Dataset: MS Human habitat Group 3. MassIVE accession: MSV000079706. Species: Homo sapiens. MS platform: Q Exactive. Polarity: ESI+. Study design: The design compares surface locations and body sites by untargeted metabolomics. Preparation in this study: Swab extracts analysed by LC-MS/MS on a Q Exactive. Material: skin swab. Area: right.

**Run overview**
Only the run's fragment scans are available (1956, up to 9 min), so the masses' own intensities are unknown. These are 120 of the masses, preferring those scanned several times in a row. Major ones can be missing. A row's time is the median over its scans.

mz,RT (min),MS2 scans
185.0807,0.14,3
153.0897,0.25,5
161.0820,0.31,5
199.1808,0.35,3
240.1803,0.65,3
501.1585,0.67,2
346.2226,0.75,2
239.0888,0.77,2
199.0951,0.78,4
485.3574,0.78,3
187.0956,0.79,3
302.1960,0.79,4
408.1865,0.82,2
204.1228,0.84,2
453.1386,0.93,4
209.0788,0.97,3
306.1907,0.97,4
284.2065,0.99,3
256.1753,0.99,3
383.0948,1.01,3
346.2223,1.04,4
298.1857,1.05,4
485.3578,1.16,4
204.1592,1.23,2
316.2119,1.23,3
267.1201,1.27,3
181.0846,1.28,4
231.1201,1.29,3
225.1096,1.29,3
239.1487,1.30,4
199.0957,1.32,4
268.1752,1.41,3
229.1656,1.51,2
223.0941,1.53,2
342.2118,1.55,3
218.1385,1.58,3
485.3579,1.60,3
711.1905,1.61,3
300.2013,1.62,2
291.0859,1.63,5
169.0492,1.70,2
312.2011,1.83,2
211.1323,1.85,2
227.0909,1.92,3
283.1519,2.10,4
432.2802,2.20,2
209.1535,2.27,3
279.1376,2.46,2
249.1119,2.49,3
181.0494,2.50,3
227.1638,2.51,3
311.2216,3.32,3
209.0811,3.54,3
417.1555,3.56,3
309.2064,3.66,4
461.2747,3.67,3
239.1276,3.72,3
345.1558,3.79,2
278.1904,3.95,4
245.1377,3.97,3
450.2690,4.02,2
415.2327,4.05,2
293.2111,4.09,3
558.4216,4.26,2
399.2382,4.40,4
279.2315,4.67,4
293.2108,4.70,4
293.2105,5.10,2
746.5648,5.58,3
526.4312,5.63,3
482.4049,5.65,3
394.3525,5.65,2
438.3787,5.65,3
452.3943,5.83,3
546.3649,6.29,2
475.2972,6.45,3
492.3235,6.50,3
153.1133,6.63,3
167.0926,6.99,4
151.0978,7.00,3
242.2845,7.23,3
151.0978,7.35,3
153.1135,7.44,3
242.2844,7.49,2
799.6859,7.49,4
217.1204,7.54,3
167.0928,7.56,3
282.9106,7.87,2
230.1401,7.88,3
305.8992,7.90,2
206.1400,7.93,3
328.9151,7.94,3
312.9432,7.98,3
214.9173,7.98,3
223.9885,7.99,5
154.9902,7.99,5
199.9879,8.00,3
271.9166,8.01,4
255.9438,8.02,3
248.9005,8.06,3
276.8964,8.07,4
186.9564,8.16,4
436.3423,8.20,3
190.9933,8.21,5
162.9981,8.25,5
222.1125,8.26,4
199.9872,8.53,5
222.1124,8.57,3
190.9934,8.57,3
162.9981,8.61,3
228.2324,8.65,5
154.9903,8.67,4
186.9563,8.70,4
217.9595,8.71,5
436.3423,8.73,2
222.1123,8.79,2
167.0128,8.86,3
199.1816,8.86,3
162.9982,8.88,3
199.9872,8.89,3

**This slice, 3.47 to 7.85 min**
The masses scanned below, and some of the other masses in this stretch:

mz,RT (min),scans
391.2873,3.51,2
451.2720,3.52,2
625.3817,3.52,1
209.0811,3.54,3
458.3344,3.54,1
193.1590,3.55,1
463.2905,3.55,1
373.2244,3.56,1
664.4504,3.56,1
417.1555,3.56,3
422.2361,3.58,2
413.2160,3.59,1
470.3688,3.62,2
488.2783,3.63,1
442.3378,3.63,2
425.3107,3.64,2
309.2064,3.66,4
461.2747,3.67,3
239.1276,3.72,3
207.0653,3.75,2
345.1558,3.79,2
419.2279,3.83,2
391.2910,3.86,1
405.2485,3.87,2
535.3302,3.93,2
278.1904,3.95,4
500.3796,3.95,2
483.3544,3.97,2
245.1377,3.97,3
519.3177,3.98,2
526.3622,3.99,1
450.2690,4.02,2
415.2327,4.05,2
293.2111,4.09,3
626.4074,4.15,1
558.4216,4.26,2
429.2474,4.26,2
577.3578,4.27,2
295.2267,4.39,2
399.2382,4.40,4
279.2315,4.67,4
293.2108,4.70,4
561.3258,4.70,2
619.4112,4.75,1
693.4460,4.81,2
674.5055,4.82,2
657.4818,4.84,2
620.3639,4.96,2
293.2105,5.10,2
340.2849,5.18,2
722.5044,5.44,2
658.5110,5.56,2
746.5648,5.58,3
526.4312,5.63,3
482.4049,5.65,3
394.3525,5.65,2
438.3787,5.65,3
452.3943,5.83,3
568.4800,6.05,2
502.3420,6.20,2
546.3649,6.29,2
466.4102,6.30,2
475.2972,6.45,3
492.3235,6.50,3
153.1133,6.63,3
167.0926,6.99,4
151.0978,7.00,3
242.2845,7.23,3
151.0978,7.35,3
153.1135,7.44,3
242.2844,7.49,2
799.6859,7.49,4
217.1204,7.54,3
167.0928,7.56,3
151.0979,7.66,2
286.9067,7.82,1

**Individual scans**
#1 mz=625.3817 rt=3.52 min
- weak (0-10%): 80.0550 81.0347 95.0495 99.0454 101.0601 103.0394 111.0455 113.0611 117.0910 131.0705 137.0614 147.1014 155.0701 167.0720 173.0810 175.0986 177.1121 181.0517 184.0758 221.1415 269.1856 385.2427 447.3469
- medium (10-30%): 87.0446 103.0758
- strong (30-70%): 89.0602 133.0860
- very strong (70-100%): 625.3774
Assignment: Small ions: 131.0705 C6H11O3+, 103.0758 C5H11O2+, 103.0394 C4H7O3+, 101.0601 C5H9O2+, 95.0495 C6H7O+, 89.0602 C4H9O2+, 87.0446 C4H7O2+. Often a marker: 89.0602 (polyethylene glycol unit); isomers are possible.

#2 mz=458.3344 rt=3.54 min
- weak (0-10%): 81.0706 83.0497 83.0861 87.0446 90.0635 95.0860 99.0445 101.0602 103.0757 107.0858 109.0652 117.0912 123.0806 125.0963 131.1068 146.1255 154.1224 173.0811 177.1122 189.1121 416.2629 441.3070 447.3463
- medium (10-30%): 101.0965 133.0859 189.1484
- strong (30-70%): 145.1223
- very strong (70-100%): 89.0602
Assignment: Ion formula probably C21H48NO9+. Estimated probability 0.68.
Assigned peaks: 441.3070 C21H45O9+ loss of NH3; 189.1484 C10H21O3+; 177.1122 C8H17O4+; 173.0811 C8H13O4+; 154.1224 C9H16NO+; 145.1223 C8H17O2+; 131.1068 C7H15O2+; 125.0963 C8H13O+; 117.0912 C6H13O2+; 107.0858 C8H11+; 103.0757 C5H11O2+; 101.0965 C6H13O+; 99.0445 C5H7O2+; 89.0602 C4H9O2+; 87.0446 C4H7O2+; 83.0861 C6H11+

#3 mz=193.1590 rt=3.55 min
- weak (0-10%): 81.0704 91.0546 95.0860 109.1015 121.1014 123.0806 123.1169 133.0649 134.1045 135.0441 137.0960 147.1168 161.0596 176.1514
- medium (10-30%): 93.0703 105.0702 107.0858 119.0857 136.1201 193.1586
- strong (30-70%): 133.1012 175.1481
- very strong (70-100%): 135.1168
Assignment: Likely formula C13H20O ([M+H]+, ion C13H21O+). Estimated probability 0.80.
Assigned peaks: 193.1586 C13H21O+ precursor; 175.1481 C13H19+ loss of H2O; 147.1168 C11H15+ loss of C2H6O; 137.0960 C9H13O+ loss of C4H8; 135.1168 C10H15+ loss of C3H6O; 123.1169 C9H15+ loss of C4H6O; 119.0857 C9H11+ loss of C4H10O; 107.0858 C8H11+ loss of C5H10O; 105.0702 C8H9+ loss of C5H12O; 95.0860 C7H11+ loss of C6H10O; 93.0703 C7H9+ loss of C6H12O; 81.0704 C6H9+ loss of C7H12O
Possible structures for C13H20O [M+H]+ (probability): 0.10 Ionone, CC(=O)C=CC1C(C)=CCCC1(C)C; 0.05 1-(3-methyl-6-prop-1-en-2-ylcyclohex-2-en-1-yl)propan-2-one, C=C(C)C1CCC(C)=CC1CC(C)=O; 0.04 pseudoionone, CC(=O)C=CC=C(C)CCC=C(C)C; 0.81 other

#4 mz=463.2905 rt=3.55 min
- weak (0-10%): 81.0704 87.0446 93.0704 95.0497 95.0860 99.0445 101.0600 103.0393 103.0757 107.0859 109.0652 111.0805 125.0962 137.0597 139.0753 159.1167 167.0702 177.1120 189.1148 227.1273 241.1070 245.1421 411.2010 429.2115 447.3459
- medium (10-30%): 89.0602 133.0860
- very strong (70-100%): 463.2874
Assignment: Ranked ion formulas (unconfirmed): C23H43O9+, score 0.60; C24H39N4O5+, score 0.13. The first would be C23H42O9 as [M+H]+. Under C23H43O9+: fragment formulas: 241.1070 C12H17O5+, 227.1273 C12H19O4+, 177.1120 C8H17O4+, 167.0702 C9H11O3+, 159.1167 C12H15+, 139.0753 C8H11O2+, 137.0597 C8H9O2+, 125.0962 C8H13O+, 111.0805 C7H11O+, 109.0652 C7H9O+, 107.0859 C8H11+, 103.0757 C5H11O2+, 103.0393 C4H7O3+, 101.0600 C5H9O2+, 99.0445 C5H7O2+, 95.0860 C7H11+, 95.0497 C6H7O+, 93.0704 C7H9+, 89.0602 C4H9O2+, 87.0446 C4H7O2+, 81.0704 C6H9+.

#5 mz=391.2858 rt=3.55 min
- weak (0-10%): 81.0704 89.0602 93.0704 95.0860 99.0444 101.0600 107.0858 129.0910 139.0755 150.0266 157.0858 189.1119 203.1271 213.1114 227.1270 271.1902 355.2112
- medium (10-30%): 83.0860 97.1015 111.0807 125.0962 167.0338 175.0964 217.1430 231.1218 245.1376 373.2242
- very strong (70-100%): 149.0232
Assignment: Likely formula C24H38O4 ([M+H]+, ion C24H39O4+). A better scan would help confirm this. Estimated probability 0.73.
Assigned peaks: 271.1902 C15H27O4+ loss of C9H12; 217.1430 C11H21O4+ loss of C13H18; 213.1114 C11H17O4+ loss of C13H22; 203.1271 C10H19O4+ loss of C14H20; 189.1119 C9H17O4+; 175.0964 C8H15O4+; 167.0338 C8H7O4+; 157.0858 C8H13O3+; 149.0232 C8H5O3+; 139.0755 C8H11O2+; 129.0910 C7H13O2+; 125.0962 C8H13O+; 111.0807 C7H11O+; 107.0858 C8H11+; 101.0600 C5H9O2+; 99.0444 C5H7O2+; 97.1015 C7H13+; 95.0860 C7H11+; 93.0704 C7H9+; 83.0860 C6H11+; 81.0704 C6H9+

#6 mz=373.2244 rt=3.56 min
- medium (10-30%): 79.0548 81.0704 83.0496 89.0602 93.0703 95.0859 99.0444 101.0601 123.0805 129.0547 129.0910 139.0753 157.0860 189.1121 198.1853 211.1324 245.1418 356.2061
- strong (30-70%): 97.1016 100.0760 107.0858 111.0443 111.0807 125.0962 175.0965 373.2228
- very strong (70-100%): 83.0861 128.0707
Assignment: Small ions: 111.0807 C7H11O+, 111.0443 C6H7O2+, 107.0858 C8H11+, 101.0601 C5H9O2+, 100.0760 C5H10NO+, 99.0444 C5H7O2+, 97.1016 C7H13+, 95.0859 C7H11+, 93.0703 C7H9+, 89.0602 C4H9O2+, 83.0861 C6H11+, 83.0496 C5H7O+, 81.0704 C6H9+, 79.0548 C6H7+. Ranked ion formulas (unconfirmed): C18H34N2O4P+, score 0.09.

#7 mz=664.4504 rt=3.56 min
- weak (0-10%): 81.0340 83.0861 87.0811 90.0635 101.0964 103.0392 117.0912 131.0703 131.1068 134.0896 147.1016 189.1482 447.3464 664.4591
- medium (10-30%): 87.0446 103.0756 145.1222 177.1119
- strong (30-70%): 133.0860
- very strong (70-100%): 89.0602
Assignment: Ion formula probably C30H66NO14+. A better scan would help confirm this. Estimated probability 0.61.
Assigned peaks: 189.1482 C10H21O3+; 177.1119 C8H17O4+; 147.1016 C7H15O3+; 145.1222 C8H17O2+; 131.1068 C7H15O2+; 131.0703 C6H11O3+; 117.0912 C6H13O2+; 103.0756 C5H11O2+; 101.0964 C6H13O+; 89.0602 C4H9O2+; 87.0446 C4H7O2+

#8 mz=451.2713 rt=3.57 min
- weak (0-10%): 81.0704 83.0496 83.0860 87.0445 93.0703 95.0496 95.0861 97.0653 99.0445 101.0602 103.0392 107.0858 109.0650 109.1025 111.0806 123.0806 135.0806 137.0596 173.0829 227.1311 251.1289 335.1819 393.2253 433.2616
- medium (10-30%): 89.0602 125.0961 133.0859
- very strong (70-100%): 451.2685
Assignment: Losses from the precursor: H2O to 433.2616. Small ions: 111.0806 C7H11O+, 109.0650 C7H9O+, 107.0858 C8H11+, 103.0392 C4H7O3+, 101.0602 C5H9O2+, 99.0445 C5H7O2+, 97.0653 C6H9O+, 95.0861 C7H11+, 95.0496 C6H7O+, 93.0703 C7H9+, 89.0602 C4H9O2+, 87.0445 C4H7O2+, 83.0860 C6H11+, 83.0496 C5H7O+, 81.0704 C6H9+. Often a marker: 89.0602 (polyethylene glycol unit); isomers are possible.

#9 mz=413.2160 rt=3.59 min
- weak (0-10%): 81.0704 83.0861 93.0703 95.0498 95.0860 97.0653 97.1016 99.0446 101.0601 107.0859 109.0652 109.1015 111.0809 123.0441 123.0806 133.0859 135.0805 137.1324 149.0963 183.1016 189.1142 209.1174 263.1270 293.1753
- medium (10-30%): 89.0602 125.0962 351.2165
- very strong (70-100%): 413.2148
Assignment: Ranked ion formulas (unconfirmed): C21H33O8+, score 0.77. The first would be C21H32O8 as [M+H]+. Under C21H33O8+: fragments: 351.2165 C20H31O5+, 293.1753 C17H25O4+, 263.1270 C15H19O4+, 209.1174 C12H17O3+, 183.1016 C10H15O3+, 149.0963 C10H13O+, 137.1324 C10H17+, 135.0805 C9H11O+, 125.0962 C8H13O+, 123.0806 C8H11O+, 123.0441 C7H7O2+, 111.0809 C7H11O+, 109.1015 C8H13+, 109.0652 C7H9O+, 107.0859 C8H11+, 101.0601 C5H9O2+, 99.0446 C5H7O2+, 97.1016 C7H13+, 97.0653 C6H9O+, 95.0860 C7H11+, 95.0498 C6H7O+, 93.0703 C7H9+, 89.0602 C4H9O2+, 83.0861 C6H11+, 81.0704 C6H9+.

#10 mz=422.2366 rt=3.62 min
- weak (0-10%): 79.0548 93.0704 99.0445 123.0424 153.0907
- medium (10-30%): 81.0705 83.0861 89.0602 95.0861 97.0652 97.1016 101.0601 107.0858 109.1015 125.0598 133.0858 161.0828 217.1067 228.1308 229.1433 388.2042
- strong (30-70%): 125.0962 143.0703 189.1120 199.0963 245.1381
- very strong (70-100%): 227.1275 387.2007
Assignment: Ion formula probably C19H36NO9+.
Assigned peaks: 387.2007 C19H31O8+ loss of H2O + NH3; 245.1381 C12H21O5+ loss of C7H15NO4; 229.1433 C12H21O4+ loss of C7H15NO5; 227.1275 C12H19O4+ loss of C7H17NO5; 217.1067 C10H17O5+; 199.0963 C10H15O4+; 189.1120 C9H17O4+; 153.0907 C9H13O2+; 143.0703 C7H11O3+; 125.0962 C8H13O+; 125.0598 C7H9O2+; 109.1015 C8H13+; 107.0858 C8H11+; 101.0601 C5H9O2+; 99.0445 C5H7O2+; 97.1016 C7H13+; 97.0652 C6H9O+; 95.0861 C7H11+; 93.0704 C7H9+; 89.0602 C4H9O2+; 83.0861 C6H11+; 81.0705 C6H9+; 79.0548 C6H7+

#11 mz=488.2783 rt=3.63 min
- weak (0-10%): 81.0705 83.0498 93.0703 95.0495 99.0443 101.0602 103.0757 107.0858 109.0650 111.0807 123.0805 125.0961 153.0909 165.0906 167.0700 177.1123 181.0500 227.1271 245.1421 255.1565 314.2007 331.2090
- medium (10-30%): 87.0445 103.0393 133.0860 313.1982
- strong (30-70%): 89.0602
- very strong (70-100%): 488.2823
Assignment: Small ions: 111.0807 C7H11O+, 109.0650 C7H9O+, 107.0858 C8H11+, 103.0757 C5H11O2+, 103.0393 C4H7O3+, 101.0602 C5H9O2+, 99.0443 C5H7O2+, 95.0495 C6H7O+, 93.0703 C7H9+, 89.0602 C4H9O2+, 87.0445 C4H7O2+, 83.0498 C5H7O+, 81.0705 C6H9+. Often a marker: 89.0602 (polyethylene glycol unit); isomers are possible. Ranked ion formulas (unconfirmed): C23H42N3O6S+, score 0.26.

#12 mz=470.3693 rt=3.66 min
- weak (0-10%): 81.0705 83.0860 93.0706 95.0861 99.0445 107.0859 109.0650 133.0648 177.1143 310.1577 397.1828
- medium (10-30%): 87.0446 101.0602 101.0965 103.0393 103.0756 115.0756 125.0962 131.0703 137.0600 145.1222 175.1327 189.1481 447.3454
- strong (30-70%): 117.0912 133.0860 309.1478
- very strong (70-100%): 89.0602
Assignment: Likely formula C23H48O8 ([M+NH4]+, ion C23H52NO8+). A better scan would help confirm this. Estimated probability 0.72.
Assigned peaks: 189.1481 C10H21O3+; 175.1327 C9H19O3+; 145.1222 C8H17O2+; 137.0600 C8H9O2+; 133.0648 C9H9O+; 131.0703 C6H11O3+; 125.0962 C8H13O+; 117.0912 C6H13O2+; 115.0756 C6H11O2+; 109.0650 C7H9O+; 107.0859 C8H11+; 103.0756 C5H11O2+; 103.0393 C4H7O3+; 101.0965 C6H13O+; 101.0602 C5H9O2+; 99.0445 C5H7O2+; 95.0861 C7H11+; 93.0706 C7H9+; 89.0602 C4H9O2+; 87.0446 C4H7O2+; 83.0860 C6H11+; 81.0705 C6H9+
Possible structures for C23H48O8 [M+NH4]+ (probability): 0.27 CCOCC(C)OCC(C)OCC(C)OCC(C)OCC(C)OCC(C)OCC(C)O; 0.07 CCOC(C)COC(C)COC(C)COC(C)COC(C)COC(C)COC(C)CO; 0.66 other

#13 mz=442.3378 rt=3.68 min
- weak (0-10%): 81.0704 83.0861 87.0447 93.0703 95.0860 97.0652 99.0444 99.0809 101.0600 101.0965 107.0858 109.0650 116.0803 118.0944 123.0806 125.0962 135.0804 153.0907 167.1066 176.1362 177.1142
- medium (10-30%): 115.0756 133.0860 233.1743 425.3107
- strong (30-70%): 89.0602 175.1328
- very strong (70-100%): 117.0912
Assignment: Ion formula probably C21H48NO8+. Estimated probability 0.65.
Assigned peaks: 425.3107 C21H45O8+ loss of NH3; 233.1743 C12H25O4+; 175.1328 C9H19O3+; 167.1066 C10H15O2+; 153.0907 C9H13O2+; 135.0804 C9H11O+; 125.0962 C8H13O+; 123.0806 C8H11O+; 117.0912 C6H13O2+; 115.0756 C6H11O2+; 109.0650 C7H9O+; 107.0858 C8H11+; 101.0965 C6H13O+; 101.0600 C5H9O2+; 99.0809 C6H11O+; 99.0444 C5H7O2+; 97.0652 C6H9O+; 95.0860 C7H11+; 93.0703 C7H9+; 89.0602 C4H9O2+; 87.0447 C4H7O2+; 83.0861 C6H11+; 81.0704 C6H9+

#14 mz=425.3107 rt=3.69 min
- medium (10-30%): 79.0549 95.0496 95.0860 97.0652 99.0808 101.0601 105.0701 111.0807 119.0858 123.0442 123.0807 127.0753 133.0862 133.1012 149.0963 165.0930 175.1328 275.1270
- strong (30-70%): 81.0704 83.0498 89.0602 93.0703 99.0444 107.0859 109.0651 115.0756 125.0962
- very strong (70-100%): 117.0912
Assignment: Likely PPG (7), CC(O)COC(C)COC(C)COC(C)COC(C)COC(C)COC(C)CO or a close isomer (C21H44O8, [M+H]+). A better scan would help confirm this. Estimated probability 0.75.
Assigned peaks: 175.1328 C9H19O3+; 149.0963 C10H13O+; 127.0753 C7H11O2+; 125.0962 C8H13O+; 123.0807 C8H11O+; 123.0442 C7H7O2+; 119.0858 C9H11+; 117.0912 C6H13O2+; 115.0756 C6H11O2+; 111.0807 C7H11O+; 109.0651 C7H9O+; 107.0859 C8H11+; 105.0701 C8H9+; 101.0601 C5H9O2+; 99.0808 C6H11O+; 99.0444 C5H7O2+; 97.0652 C6H9O+; 95.0860 C7H11+; 95.0496 C6H7O+; 93.0703 C7H9+; 89.0602 C4H9O2+; 83.0498 C5H7O+; 81.0704 C6H9+; 79.0549 C6H7+
Possible structures for C21H44O8 [M+H]+ (probability): 0.34 PPG (7), CC(O)COC(C)COC(C)COC(C)COC(C)COC(C)COC(C)CO; 0.04 CC(O)C(C)OCC(COC(C)C(C)O)(COC(C)C(C)O)C(O)C(C)C(C)O; 0.03 OCCCOCCCOCCCOCCCOCCCOCCCOCCCO; 0.59 other

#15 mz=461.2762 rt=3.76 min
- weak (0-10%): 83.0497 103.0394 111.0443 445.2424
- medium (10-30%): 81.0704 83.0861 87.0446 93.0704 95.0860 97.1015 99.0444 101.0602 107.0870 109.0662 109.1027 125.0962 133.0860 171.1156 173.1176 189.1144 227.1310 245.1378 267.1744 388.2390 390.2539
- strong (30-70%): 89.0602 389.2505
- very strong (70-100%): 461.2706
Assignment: Small ions: 111.0443 C6H7O2+, 103.0394 C4H7O3+, 101.0602 C5H9O2+, 99.0444 C5H7O2+, 97.1015 C7H13+, 95.0860 C7H11+, 93.0704 C7H9+, 89.0602 C4H9O2+, 87.0446 C4H7O2+, 83.0861 C6H11+, 83.0497 C5H7O+, 81.0704 C6H9+. Often a marker: 89.0602 (polyethylene glycol unit); isomers are possible.

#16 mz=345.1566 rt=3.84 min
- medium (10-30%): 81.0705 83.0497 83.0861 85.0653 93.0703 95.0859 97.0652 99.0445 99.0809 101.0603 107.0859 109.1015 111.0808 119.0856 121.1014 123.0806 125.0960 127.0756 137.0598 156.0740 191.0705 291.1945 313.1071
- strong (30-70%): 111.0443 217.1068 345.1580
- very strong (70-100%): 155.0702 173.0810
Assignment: The ion at 173.0810 would be the monomer if this is a proton-bound dimer. Small ions: 127.0756 C7H11O2+, 121.1014 C9H13+, 119.0856 C9H11+, 111.0808 C7H11O+, 111.0443 C6H7O2+, 109.1015 C8H13+, 107.0859 C8H11+, 101.0603 C5H9O2+, 99.0809 C6H11O+, 99.0445 C5H7O2+, 97.0652 C6H9O+, 95.0859 C7H11+, 93.0703 C7H9+, 85.0653 C5H9O+, 83.0861 C6H11+, 83.0497 C5H7O+, 81.0705 C6H9+. Ranked ion formulas (unconfirmed): C17H21N4O4+, score 0.09.

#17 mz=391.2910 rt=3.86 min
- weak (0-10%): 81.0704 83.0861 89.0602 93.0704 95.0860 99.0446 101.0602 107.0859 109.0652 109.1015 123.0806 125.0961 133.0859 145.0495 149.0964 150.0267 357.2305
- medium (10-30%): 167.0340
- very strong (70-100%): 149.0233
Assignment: Small ions: 95.0860 C7H11+, 89.0602 C4H9O2+.

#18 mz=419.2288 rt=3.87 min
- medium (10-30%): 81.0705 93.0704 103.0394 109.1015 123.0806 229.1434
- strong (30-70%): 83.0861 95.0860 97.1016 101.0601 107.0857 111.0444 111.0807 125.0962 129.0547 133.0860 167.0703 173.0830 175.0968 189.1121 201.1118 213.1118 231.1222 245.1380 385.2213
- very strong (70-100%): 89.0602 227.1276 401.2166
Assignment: Ion formula probably C20H35O9+.
Assigned peaks: 401.2166 C20H33O8+ loss of H2O; 245.1380 C12H21O5+ loss of C8H14O4; 231.1222 C11H19O5+ loss of C9H16O4; 229.1434 C12H21O4+ loss of C8H14O5; 227.1276 C12H19O4+ loss of C8H16O5; 213.1118 C11H17O4+; 201.1118 C10H17O4+; 189.1121 C9H17O4+; 175.0968 C8H15O4+; 167.0703 C9H11O3+; 129.0547 C6H9O3+; 125.0962 C8H13O+; 123.0806 C8H11O+; 111.0807 C7H11O+; 111.0444 C6H7O2+; 109.1015 C8H13+; 107.0857 C8H11+; 103.0394 C4H7O3+; 101.0601 C5H9O2+; 97.1016 C7H13+; 95.0860 C7H11+; 93.0704 C7H9+; 89.0602 C4H9O2+; 83.0861 C6H11+; 81.0705 C6H9+

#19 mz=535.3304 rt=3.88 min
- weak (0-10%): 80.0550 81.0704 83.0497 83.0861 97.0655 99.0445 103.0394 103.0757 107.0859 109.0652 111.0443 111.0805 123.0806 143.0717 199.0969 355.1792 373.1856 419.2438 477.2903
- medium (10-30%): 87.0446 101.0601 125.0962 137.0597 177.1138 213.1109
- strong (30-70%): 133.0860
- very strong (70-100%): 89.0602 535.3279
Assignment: Small ions: 123.0806 C8H11O+, 111.0443 C6H7O2+, 109.0652 C7H9O+, 107.0859 C8H11+, 103.0757 C5H11O2+, 103.0394 C4H7O3+, 101.0601 C5H9O2+, 99.0445 C5H7O2+, 97.0655 C6H9O+, 89.0602 C4H9O2+, 87.0446 C4H7O2+, 83.0861 C6H11+, 83.0497 C5H7O+, 81.0704 C6H9+. Often a marker: 89.0602 (polyethylene glycol unit); isomers are possible.

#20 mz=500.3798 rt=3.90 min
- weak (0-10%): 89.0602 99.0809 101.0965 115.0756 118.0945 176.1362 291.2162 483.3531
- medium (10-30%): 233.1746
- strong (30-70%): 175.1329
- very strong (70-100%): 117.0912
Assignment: Likely PPG (8), CC(O)COC(C)COC(C)COC(C)COC(C)COC(C)COC(C)COC(C)CO (C24H50O9, [M+NH4]+). Estimated probability 0.77.
Assigned peaks: 483.3531 C24H51O9+ loss of NH3; 233.1746 C12H25O4+; 175.1329 C9H19O3+; 117.0912 C6H13O2+; 115.0756 C6H11O2+; 101.0965 C6H13O+; 99.0809 C6H11O+; 89.0602 C4H9O2+ (*COC(C)CO)
Possible structures for C24H50O9 [M+NH4]+ (probability): 0.77 PPG (8), CC(O)COC(C)COC(C)COC(C)COC(C)COC(C)COC(C)COC(C)CO; 0.05 OCCCOCCCOCCCOCCCOCCCOCCCOCCCOCCCO; 0.04 CC(O)COC(C)COC(C)COC(C)COCC(C)OCC(C)OCC(C)OCC(C)O; 0.14 other

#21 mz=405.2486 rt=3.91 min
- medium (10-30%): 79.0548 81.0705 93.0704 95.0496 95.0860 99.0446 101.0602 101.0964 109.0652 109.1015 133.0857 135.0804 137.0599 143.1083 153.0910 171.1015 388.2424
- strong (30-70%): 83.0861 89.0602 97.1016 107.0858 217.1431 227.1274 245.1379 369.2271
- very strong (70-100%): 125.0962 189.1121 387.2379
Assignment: Ion formula probably C20H37O8+.
Assigned peaks: 387.2379 C20H35O7+ loss of H2O; 369.2271 C20H33O6+ loss of 2 H2O; 245.1379 C12H21O5+ loss of C8H16O3; 227.1274 C12H19O4+ loss of C8H18O4; 217.1431 C11H21O4+ loss of C9H16O4; 189.1121 C9H17O4+; 171.1015 C9H15O3+; 153.0910 C9H13O2+; 137.0599 C8H9O2+; 135.0804 C9H11O+; 125.0962 C8H13O+; 109.1015 C8H13+; 109.0652 C7H9O+; 107.0858 C8H11+; 101.0964 C6H13O+; 101.0602 C5H9O2+; 99.0446 C5H7O2+; 97.1016 C7H13+; 95.0860 C7H11+; 95.0496 C6H7O+; 93.0704 C7H9+; 89.0602 C4H9O2+; 83.0861 C6H11+; 81.0705 C6H9+; 79.0548 C6H7+

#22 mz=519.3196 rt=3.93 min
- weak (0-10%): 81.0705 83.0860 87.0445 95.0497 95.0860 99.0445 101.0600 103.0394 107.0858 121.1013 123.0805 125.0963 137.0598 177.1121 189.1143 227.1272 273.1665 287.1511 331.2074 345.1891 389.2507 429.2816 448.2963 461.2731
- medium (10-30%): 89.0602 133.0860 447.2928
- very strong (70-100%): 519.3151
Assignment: Small ions: 125.0963 C8H13O+, 121.1013 C9H13+, 107.0858 C8H11+, 103.0394 C4H7O3+, 101.0600 C5H9O2+, 99.0445 C5H7O2+, 95.0860 C7H11+, 95.0497 C6H7O+, 89.0602 C4H9O2+, 87.0445 C4H7O2+, 83.0860 C6H11+, 81.0705 C6H9+. Often a marker: 89.0602 (polyethylene glycol unit); isomers are possible.

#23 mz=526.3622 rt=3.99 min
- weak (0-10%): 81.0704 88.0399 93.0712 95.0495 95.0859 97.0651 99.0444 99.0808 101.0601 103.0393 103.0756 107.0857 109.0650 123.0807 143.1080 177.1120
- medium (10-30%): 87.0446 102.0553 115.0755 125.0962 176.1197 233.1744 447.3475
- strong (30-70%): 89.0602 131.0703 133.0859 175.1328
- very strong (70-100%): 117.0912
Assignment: Small ions: 123.0807 C8H11O+, 117.0912 C6H13O2+, 115.0755 C6H11O2+, 109.0650 C7H9O+, 107.0857 C8H11+, 103.0756 C5H11O2+, 103.0393 C4H7O3+, 102.0553 C4H8NO2+, 101.0601 C5H9O2+, 99.0808 C6H11O+, 99.0444 C5H7O2+, 97.0651 C6H9O+, 95.0859 C7H11+, 95.0495 C6H7O+, 89.0602 C4H9O2+, 88.0399 C3H6NO2+, 87.0446 C4H7O2+, 81.0704 C6H9+. Often a marker: 89.0602 (polyethylene glycol unit); isomers are possible.

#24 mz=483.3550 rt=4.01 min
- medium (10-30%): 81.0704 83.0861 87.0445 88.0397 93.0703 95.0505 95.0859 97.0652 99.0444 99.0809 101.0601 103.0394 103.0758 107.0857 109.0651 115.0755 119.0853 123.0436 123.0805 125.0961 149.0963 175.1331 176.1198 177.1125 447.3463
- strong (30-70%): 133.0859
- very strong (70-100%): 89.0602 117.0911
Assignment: Appears at about the same time as scan 20, and the two masses fit one molecule, C24H50O9, as [M+NH4]+ there and [M+H]+ here. Likely PPG (8), CC(O)COC(C)COC(C)COC(C)COC(C)COC(C)COC(C)COC(C)CO or a close isomer (C24H50O9, [M+H]+). A better scan would help confirm this. Estimated probability 0.74.
Assigned peaks: 177.1125 C8H17O4+; 176.1198 C12H16O+•; 175.1331 C9H19O3+; 149.0963 C10H13O+; 125.0961 C8H13O+; 123.0805 C8H11O+; 123.0436 C7H7O2+; 119.0853 C9H11+; 117.0911 C6H13O2+; 115.0755 C6H11O2+; 109.0651 C7H9O+; 107.0857 C8H11+; 103.0758 C5H11O2+; 103.0394 C4H7O3+; 101.0601 C5H9O2+; 99.0809 C6H11O+; 99.0444 C5H7O2+; 97.0652 C6H9O+; 95.0859 C7H11+; 93.0703 C7H9+; 89.0602 C4H9O2+; 87.0445 C4H7O2+; 83.0861 C6H11+; 81.0704 C6H9+
Possible structures for C24H50O9 [M+H]+ (probability): 0.26 PPG (8), CC(O)COC(C)COC(C)COC(C)COC(C)COC(C)COC(C)COC(C)CO; 0.05 CC(O)COC(C)COC(C)COC(C)COCC(C)OCC(C)OCC(C)OCC(C)O; 0.69 other

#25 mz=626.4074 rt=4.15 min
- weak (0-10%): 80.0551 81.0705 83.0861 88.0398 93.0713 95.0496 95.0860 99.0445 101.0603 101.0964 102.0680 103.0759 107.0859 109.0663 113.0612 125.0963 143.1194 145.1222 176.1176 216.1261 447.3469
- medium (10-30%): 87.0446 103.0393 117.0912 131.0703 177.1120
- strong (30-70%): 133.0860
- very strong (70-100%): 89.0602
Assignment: Small ions: 125.0963 C8H13O+, 103.0759 C5H11O2+, 103.0393 C4H7O3+, 101.0964 C6H13O+, 101.0603 C5H9O2+, 99.0445 C5H7O2+, 95.0860 C7H11+, 89.0602 C4H9O2+, 88.0398 C3H6NO2+, 87.0446 C4H7O2+, 83.0861 C6H11+, 81.0705 C6H9+. Often a marker: 89.0602 (polyethylene glycol unit); isomers are possible. Ranked ion formulas (unconfirmed): C30H60NO12+, score 0.10.

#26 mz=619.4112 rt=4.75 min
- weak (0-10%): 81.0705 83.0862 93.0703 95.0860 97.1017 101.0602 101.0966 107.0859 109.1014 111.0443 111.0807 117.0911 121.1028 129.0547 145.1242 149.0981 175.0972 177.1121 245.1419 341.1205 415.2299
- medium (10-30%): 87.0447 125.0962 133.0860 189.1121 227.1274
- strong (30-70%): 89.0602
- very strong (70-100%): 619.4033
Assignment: Small ions: 111.0807 C7H11O+, 111.0443 C6H7O2+, 109.1014 C8H13+, 107.0859 C8H11+, 101.0966 C6H13O+, 101.0602 C5H9O2+, 97.1017 C7H13+, 95.0860 C7H11+, 93.0703 C7H9+, 89.0602 C4H9O2+, 87.0447 C4H7O2+, 83.0862 C6H11+, 81.0705 C6H9+. Often a marker: 89.0602 (polyethylene glycol unit); isomers are possible.

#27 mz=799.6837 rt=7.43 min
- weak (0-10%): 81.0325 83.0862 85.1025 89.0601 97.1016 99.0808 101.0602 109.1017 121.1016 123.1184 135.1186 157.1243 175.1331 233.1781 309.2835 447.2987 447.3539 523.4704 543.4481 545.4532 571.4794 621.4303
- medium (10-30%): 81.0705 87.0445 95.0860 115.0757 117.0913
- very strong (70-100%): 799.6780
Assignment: Small ions: 121.1016 C9H13+, 117.0913 C6H13O2+, 115.0757 C6H11O2+, 109.1017 C8H13+, 101.0602 C5H9O2+, 99.0808 C6H11O+, 97.1016 C7H13+, 95.0860 C7H11+, 89.0601 C4H9O2+, 87.0445 C4H7O2+, 83.0862 C6H11+, 81.0705 C6H9+. Often a marker: 89.0601 (polyethylene glycol unit); isomers are possible.

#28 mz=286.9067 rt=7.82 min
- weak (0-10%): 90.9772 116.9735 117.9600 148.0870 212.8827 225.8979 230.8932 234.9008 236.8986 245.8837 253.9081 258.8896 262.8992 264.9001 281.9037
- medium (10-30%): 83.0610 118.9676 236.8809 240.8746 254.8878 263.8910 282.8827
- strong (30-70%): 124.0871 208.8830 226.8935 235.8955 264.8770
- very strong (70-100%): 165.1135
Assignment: Likely inorganic or metal-containing ion. Estimated probability 0.80.

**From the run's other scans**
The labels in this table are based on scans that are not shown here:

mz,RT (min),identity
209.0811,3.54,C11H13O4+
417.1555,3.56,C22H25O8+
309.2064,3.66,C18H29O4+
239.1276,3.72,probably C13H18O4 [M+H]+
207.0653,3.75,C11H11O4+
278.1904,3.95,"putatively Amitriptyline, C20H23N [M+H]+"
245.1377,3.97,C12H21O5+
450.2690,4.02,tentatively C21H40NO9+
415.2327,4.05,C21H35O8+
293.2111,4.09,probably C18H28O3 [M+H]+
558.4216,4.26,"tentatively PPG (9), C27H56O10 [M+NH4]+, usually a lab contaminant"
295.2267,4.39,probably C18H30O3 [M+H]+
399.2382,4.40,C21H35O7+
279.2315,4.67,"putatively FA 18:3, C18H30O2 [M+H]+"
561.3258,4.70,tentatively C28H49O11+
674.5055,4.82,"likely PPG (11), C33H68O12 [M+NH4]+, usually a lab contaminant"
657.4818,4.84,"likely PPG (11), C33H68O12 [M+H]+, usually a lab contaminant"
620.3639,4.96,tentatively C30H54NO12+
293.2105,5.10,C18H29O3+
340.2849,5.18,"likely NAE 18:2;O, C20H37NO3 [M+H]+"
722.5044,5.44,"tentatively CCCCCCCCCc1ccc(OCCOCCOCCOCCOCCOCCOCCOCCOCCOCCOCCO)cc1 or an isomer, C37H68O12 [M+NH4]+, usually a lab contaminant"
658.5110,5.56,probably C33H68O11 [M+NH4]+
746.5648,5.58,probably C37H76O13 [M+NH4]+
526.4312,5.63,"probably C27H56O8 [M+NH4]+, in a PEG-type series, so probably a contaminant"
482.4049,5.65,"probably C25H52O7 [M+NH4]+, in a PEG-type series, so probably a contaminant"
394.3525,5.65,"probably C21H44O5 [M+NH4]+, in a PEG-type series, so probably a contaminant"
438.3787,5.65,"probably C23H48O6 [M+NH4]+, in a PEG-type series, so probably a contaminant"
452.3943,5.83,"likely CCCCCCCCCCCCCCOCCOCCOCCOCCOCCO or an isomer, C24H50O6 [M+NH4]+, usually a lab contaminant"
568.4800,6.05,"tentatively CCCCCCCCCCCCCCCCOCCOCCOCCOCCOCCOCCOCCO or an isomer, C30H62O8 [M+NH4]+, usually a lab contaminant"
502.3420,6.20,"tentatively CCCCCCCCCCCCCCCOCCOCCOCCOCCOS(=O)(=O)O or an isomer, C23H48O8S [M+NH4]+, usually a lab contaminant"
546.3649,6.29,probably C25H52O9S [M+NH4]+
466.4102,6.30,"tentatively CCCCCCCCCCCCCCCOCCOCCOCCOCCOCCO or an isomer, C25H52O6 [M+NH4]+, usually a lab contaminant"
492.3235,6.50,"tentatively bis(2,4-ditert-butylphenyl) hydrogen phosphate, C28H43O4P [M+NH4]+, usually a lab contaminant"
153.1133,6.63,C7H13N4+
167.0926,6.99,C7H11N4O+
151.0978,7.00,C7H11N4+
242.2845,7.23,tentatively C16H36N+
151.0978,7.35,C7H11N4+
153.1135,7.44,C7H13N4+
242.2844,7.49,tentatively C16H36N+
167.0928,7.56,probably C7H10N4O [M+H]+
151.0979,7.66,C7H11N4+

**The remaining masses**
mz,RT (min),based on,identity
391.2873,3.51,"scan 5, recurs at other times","probably C24H38O4 [M+H]+ (perhaps background, or a peak's tail)"
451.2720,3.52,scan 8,no label
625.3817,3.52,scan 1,no label
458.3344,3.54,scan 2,"tentatively C21H48NO9+, in a PEG-type series, so probably a contaminant"
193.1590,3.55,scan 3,probably C13H20O [M+H]+
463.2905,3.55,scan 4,no label
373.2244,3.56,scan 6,no label
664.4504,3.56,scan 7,"tentatively C30H66NO14+, in a PEG-type series, so probably a contaminant"
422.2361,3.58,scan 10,tentatively C19H36NO9+
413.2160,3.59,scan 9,no label
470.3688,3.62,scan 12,probably C23H48O8 [M+NH4]+
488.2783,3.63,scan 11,no label
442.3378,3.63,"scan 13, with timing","probably [M+NH4]+ of the molecule that gives 425.3107 (likely PPG (7) or an isomer), usually a lab contaminant"
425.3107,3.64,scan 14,"likely PPG (7) or an isomer, C21H44O8 [M+H]+, usually a lab contaminant"
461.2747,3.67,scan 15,no label
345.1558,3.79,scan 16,no label
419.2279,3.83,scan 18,tentatively C20H35O9+
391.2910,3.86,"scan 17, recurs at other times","no label (perhaps background, or a peak's tail)"
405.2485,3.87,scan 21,tentatively C20H37O8+
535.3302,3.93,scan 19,no label
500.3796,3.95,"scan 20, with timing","probably [M+NH4]+ of the molecule that gives 483.3544 (likely PPG (8) or an isomer), usually a lab contaminant"
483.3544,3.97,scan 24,"likely PPG (8) or an isomer, C24H50O9 [M+H]+, usually a lab contaminant"
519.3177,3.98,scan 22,no label
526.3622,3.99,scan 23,no label
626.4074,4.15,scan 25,no label
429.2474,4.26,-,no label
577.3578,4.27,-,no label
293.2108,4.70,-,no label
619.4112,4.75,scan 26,no label
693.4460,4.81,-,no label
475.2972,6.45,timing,"probably [M+H]+ of the molecule that gives 492.3235 (C28H43O4P), usually a lab contaminant"
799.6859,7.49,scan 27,no label
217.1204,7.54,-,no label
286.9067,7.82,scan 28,probably an inorganic or metal-containing ion

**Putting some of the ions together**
- At 3.64 min, 2 masses probably come from one molecule, likely PPG (7) or an isomer (C21H44O8), usually a lab contaminant: 425.3107 [M+H]+ and 442.3378 [M+NH4]+.
- At 3.97 min, 2 masses probably come from one molecule, likely PPG (8) or an isomer (C24H50O9), usually a lab contaminant: 483.3544 [M+H]+ and 500.3796 [M+NH4]+.
- At 6.50 min, 2 masses probably come from one molecule, tentatively bis(2,4-ditert-butylphenyl) hydrogen phosphate (C28H43O4P), usually a lab contaminant: 492.3235 [M+NH4]+ and 475.2972 [M+H]+.